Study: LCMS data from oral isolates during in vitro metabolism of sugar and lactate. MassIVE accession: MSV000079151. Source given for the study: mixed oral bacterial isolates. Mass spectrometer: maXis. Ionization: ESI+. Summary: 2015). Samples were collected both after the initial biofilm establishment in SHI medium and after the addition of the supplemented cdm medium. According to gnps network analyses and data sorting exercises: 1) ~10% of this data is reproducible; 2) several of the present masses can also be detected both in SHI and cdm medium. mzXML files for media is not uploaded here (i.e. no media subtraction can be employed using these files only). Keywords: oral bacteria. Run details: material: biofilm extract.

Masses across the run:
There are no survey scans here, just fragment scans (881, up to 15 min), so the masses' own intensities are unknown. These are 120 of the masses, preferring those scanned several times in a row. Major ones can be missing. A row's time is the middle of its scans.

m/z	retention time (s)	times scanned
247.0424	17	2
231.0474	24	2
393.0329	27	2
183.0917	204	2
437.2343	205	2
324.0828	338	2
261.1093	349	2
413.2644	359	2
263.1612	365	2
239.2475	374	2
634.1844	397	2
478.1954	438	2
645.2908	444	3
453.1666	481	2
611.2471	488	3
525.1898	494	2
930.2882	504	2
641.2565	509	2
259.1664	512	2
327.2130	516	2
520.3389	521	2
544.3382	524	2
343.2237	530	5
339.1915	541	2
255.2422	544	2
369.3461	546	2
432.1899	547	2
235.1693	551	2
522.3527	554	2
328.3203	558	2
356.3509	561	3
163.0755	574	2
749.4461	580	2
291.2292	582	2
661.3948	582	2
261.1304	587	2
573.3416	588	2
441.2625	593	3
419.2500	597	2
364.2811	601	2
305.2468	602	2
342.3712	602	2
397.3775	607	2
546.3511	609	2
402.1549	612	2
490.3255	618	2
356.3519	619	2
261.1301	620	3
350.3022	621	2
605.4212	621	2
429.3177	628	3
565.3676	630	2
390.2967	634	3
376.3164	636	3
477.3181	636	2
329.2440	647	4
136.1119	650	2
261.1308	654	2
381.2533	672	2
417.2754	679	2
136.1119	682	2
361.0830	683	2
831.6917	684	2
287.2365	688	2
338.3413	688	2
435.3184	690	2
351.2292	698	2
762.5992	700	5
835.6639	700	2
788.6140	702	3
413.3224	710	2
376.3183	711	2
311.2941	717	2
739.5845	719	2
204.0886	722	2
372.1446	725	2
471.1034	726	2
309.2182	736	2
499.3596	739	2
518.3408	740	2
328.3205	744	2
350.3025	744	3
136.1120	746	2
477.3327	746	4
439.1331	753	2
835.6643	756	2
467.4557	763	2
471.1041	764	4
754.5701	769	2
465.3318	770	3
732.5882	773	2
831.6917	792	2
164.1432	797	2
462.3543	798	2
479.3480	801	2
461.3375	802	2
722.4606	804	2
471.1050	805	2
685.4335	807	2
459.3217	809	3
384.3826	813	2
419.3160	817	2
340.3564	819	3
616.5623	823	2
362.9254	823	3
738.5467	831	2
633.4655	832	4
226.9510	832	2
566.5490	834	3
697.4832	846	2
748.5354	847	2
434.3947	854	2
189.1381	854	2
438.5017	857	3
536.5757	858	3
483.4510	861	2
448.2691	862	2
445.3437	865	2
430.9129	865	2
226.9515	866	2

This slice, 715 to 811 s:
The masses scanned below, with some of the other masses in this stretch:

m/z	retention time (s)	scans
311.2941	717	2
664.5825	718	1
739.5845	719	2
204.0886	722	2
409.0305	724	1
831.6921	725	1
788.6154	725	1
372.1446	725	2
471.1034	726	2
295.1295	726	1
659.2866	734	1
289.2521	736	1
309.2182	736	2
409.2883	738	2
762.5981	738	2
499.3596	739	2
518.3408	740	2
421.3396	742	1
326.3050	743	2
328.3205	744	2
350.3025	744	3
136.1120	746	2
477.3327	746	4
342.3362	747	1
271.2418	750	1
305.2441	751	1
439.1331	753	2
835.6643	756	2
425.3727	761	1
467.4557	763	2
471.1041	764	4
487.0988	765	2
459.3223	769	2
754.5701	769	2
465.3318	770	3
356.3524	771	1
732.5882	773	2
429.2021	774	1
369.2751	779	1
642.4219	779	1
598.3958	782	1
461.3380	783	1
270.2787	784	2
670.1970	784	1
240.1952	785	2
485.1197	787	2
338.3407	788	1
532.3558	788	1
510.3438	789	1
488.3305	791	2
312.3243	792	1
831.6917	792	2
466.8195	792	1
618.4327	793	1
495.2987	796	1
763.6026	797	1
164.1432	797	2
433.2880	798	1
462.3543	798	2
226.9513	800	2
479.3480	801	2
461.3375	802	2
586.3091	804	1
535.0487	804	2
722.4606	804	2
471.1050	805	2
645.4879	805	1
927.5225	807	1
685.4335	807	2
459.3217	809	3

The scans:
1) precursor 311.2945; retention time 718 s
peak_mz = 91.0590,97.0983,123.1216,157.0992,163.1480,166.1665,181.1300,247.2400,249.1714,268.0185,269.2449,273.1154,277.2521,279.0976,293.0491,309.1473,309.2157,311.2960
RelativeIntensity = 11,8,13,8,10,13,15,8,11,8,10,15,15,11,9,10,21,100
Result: Ion formula probably C20H39O2+. This scan alone may not settle the call.

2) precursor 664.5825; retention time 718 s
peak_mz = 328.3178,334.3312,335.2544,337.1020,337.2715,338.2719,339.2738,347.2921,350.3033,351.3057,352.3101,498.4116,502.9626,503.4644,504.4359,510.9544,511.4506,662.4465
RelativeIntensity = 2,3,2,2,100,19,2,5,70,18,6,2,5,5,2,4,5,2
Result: Ion formula probably C39H79NNaO5+.
Peak formulas, by exact mass: 503.4644 = C30H63O5+

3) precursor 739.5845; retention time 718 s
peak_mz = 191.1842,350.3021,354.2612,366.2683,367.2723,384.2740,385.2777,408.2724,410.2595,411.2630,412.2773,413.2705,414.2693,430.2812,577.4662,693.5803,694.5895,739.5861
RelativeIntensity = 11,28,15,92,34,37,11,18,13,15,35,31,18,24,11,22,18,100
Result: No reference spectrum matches. Formula: undetermined. Neutral losses: CH2O2 to 693.5803.

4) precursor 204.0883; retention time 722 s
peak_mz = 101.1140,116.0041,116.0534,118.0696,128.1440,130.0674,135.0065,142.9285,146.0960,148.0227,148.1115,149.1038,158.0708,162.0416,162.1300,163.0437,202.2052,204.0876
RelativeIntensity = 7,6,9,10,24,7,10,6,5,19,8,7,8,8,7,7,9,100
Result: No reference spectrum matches. Candidate ion formulas, none certain: C9H18NS2+ 0.29. Neutral losses: C3H6 to 162.0416.

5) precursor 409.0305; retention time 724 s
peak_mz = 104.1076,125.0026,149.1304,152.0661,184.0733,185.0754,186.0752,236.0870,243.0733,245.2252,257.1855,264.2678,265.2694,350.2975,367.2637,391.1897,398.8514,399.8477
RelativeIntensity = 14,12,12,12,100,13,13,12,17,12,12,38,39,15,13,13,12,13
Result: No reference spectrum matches. Formula: undetermined. By mass alone: 104.1076 C5H14NO+.

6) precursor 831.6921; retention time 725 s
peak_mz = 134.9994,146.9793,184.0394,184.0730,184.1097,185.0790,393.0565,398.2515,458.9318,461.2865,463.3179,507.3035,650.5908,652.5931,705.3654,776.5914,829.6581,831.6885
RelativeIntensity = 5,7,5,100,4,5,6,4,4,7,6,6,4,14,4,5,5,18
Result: Ion formula probably C47H96N2O7P+. This scan alone may not settle the call.
Peak formulas, by exact mass: 184.0394 = C11H6NO2+; 184.0730 = C5H15NO4P+; 463.3179 = C24H48O6P+; 831.6885 = C47H96N2O7P+ (precursor)

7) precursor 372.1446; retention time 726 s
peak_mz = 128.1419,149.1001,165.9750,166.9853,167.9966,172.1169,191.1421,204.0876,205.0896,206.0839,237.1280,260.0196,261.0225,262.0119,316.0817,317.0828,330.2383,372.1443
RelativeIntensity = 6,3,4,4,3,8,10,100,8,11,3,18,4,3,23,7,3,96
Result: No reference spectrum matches. Formula: undetermined. Neutral losses: C4H8 to 316.0817. By mass alone: 128.1419 C8H18N+.

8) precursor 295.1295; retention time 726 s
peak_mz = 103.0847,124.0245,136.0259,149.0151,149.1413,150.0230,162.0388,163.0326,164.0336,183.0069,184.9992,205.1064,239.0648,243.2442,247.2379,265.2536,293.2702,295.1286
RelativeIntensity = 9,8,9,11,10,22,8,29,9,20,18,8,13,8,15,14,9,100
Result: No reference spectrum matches. Formula: undetermined. Neutral losses: C4H8 to 239.0648. By mass alone: 103.0847 C4H11N2O+.

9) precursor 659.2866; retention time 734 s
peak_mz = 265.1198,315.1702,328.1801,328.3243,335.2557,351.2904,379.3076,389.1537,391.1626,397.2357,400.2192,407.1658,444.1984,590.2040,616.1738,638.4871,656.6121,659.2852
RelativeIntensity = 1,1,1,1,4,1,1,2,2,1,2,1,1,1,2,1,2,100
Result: Ion formula probably C33H50NaO8P2+. Another ion of the same compound would help confirm this.

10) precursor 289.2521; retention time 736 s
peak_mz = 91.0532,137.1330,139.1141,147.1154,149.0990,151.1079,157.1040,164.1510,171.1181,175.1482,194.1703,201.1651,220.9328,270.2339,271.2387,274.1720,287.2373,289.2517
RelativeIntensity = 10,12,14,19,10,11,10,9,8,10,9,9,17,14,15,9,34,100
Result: Ion formula probably C20H33O+.

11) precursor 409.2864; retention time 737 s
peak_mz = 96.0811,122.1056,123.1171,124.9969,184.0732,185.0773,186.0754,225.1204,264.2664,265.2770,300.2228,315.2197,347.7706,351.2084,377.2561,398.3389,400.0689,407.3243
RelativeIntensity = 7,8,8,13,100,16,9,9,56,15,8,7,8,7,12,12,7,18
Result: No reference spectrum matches. Formula: undetermined. Neutral losses: CH4O to 377.2561. By mass alone: 123.1171 C9H15+, 96.0811 C6H10N+.

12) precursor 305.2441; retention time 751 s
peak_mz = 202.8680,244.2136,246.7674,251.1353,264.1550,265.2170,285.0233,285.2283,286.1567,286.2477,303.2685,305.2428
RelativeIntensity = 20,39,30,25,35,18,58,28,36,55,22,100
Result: Ion formula C18H34NaO2+; adduct and structure open. Another ion of the same compound would help confirm this.

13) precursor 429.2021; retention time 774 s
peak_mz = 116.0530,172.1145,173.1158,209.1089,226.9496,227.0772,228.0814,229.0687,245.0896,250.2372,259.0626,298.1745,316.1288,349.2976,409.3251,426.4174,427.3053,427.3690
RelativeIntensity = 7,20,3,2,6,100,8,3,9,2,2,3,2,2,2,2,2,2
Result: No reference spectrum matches. Formula: undetermined.

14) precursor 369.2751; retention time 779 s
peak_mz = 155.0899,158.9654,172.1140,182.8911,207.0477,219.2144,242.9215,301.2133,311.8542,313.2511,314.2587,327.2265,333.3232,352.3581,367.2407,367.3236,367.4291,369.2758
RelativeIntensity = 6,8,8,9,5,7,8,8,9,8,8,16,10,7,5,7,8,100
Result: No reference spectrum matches. Formula: undetermined. Neutral losses: C3H6 to 327.2265, C5H8 to 301.2133.

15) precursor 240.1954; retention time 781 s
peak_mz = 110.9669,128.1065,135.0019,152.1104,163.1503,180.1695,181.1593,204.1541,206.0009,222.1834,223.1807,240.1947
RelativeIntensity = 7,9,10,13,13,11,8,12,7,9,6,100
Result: Ion formula probably C14H26NO2+. This scan alone may not settle the call.

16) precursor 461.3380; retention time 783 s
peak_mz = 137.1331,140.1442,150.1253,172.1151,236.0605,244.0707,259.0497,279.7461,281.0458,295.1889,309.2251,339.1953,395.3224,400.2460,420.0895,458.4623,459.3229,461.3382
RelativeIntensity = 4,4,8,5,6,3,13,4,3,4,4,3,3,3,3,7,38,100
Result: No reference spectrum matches. Formula: undetermined. By mass alone: 140.1442 C9H18N+, 137.1331 C10H17+.

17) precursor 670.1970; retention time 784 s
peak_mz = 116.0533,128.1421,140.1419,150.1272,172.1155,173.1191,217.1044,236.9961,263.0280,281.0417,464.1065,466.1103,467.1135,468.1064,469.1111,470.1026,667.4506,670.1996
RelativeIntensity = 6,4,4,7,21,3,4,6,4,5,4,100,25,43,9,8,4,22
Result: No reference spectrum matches. Candidate ion formulas, none certain: C26H40NO17S+ 0.15.

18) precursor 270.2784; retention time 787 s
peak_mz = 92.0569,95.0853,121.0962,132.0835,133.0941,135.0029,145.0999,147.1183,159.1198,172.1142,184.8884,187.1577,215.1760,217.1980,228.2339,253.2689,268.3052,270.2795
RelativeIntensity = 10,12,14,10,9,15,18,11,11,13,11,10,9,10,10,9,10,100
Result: Ion formula probably C17H36NO+. This scan alone may not settle the call.

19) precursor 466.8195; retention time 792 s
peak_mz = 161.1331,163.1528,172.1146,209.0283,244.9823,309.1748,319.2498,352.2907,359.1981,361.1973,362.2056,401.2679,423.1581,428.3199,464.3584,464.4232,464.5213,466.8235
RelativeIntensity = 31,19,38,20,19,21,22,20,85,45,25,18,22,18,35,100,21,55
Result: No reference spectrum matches. Formula: undetermined.

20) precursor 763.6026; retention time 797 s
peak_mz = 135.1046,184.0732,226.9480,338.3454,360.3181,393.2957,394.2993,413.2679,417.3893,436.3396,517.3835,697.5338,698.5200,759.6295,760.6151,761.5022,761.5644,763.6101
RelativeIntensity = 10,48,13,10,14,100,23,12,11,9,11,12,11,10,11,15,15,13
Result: Ion formula probably C41H84N2O8P+.

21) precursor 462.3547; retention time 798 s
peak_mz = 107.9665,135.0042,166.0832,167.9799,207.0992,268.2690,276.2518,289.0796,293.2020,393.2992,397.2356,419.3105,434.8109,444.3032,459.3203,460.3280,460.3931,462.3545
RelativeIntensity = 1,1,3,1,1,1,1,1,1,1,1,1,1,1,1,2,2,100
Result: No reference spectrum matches. Formula: undetermined.

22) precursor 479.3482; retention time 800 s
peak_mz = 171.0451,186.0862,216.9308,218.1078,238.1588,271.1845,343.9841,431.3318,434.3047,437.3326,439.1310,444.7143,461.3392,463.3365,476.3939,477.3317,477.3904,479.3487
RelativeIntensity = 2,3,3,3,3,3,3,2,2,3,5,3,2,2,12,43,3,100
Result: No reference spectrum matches. Candidate ion formulas, none certain: C27H47N2O5+ 0.39.

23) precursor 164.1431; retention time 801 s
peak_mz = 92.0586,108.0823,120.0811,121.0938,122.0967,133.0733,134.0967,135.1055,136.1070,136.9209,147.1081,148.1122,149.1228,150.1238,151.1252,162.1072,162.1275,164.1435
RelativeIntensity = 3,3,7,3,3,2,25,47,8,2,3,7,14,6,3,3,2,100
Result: Ion C11H18N+, likely [M+H]+ of C11H17N; structure open. This scan alone may not settle the call.
Peak formulas, by exact mass: 108.0823 = C7H10N+ (C4H8 lost); 120.0811 = C8H10N+ (C3H8 lost); 122.0967 = C8H12N+ (C3H6 lost); 134.0967 = C9H12N+ (C2H6 lost); 148.1122 = C10H14N+ (CH4 lost); 164.1435 = C11H18N+ (precursor)

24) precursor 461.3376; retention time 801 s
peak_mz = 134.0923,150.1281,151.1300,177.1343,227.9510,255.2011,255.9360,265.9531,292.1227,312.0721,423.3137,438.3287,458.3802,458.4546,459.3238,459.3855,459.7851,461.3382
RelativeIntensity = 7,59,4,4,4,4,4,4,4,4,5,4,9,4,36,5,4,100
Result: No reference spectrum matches. Formula: undetermined. By mass alone: 150.1281 C10H16N+.

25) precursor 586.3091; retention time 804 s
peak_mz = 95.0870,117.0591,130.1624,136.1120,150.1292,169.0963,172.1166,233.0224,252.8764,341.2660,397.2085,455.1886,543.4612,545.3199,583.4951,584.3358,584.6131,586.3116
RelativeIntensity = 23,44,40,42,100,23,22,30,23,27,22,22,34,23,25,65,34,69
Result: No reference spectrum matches. Formula: undetermined. By mass alone: 150.1292 C10H16N+, 95.0870 C7H11+.

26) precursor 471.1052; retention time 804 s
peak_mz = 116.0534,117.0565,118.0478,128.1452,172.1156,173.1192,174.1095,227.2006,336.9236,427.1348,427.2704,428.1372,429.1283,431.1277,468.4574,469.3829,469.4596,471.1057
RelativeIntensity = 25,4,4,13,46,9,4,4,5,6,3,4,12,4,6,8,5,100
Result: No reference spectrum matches. Formula: undetermined. By mass alone: 118.0478 C4H8NO3+.

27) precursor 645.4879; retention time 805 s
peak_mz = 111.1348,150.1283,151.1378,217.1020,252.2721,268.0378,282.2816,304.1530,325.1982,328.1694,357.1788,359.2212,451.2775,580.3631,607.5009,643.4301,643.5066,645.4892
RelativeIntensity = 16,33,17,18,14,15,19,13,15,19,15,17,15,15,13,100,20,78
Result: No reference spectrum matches. Formula: undetermined. By mass alone: 150.1283 C10H16N+.

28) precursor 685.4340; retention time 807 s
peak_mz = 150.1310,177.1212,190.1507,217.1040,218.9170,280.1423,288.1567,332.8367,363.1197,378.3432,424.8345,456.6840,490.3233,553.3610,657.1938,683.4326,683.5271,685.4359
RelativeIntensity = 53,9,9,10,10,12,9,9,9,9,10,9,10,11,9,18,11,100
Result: Ion formula probably C42H63NaO4P+. Another ion of the same compound would help confirm this.

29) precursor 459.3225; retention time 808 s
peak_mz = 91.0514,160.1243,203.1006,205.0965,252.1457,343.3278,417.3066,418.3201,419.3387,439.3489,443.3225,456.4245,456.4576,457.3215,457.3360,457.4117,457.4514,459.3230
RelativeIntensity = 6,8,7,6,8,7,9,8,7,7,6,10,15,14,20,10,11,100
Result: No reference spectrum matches. Formula: undetermined. Neutral losses: C2H2O to 417.3066.

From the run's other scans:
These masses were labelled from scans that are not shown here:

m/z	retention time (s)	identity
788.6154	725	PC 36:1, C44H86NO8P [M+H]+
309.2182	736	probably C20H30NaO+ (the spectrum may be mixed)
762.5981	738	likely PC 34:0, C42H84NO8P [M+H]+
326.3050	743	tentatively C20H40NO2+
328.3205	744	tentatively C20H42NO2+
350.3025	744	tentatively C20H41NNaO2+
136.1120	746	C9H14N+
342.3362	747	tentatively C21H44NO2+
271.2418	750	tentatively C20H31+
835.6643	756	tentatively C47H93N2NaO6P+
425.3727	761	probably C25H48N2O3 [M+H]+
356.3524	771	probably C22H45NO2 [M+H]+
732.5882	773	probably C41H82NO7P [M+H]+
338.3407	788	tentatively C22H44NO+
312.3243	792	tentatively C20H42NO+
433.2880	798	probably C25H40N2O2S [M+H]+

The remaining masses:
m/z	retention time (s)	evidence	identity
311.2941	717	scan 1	tentatively C20H39O2+
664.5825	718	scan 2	tentatively C39H79NNaO5+
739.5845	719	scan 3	unknown
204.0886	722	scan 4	unknown
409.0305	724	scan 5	unknown
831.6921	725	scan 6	tentatively C47H96N2O7P+
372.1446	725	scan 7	unknown
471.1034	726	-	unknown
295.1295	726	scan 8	unknown
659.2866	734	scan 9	tentatively C33H50NaO8P2+
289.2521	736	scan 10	tentatively C20H33O+
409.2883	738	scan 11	unknown
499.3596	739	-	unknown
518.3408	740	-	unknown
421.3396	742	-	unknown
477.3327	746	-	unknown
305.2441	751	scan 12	probably C18H34NaO2+
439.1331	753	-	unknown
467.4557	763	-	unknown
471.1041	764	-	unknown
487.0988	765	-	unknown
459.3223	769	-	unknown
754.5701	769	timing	probably [M+Na]+ of the molecule that gives 732.5882 (C41H82NO7P)
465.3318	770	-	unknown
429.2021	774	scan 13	unknown
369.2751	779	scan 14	unknown
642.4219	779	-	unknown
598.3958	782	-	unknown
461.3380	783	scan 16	unknown
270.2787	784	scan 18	tentatively C17H36NO+
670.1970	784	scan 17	unknown
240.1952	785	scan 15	tentatively C14H26NO2+
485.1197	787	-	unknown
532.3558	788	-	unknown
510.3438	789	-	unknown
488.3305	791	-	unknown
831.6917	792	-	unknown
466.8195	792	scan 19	unknown
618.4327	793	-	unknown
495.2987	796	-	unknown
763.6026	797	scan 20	tentatively C41H84N2O8P+
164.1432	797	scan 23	probably C11H17N [M+H]+
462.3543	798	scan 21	unknown
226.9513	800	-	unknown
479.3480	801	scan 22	unknown
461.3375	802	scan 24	unknown
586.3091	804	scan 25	unknown
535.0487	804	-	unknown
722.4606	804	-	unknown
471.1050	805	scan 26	unknown
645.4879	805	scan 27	unknown
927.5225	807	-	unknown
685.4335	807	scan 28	tentatively C42H63NaO4P+
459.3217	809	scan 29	unknown

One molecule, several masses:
- At 773 s, 2 masses probably come from one molecule, C41H82NO7P: 732.5882 [M+H]+ and 754.5701 [M+Na]+.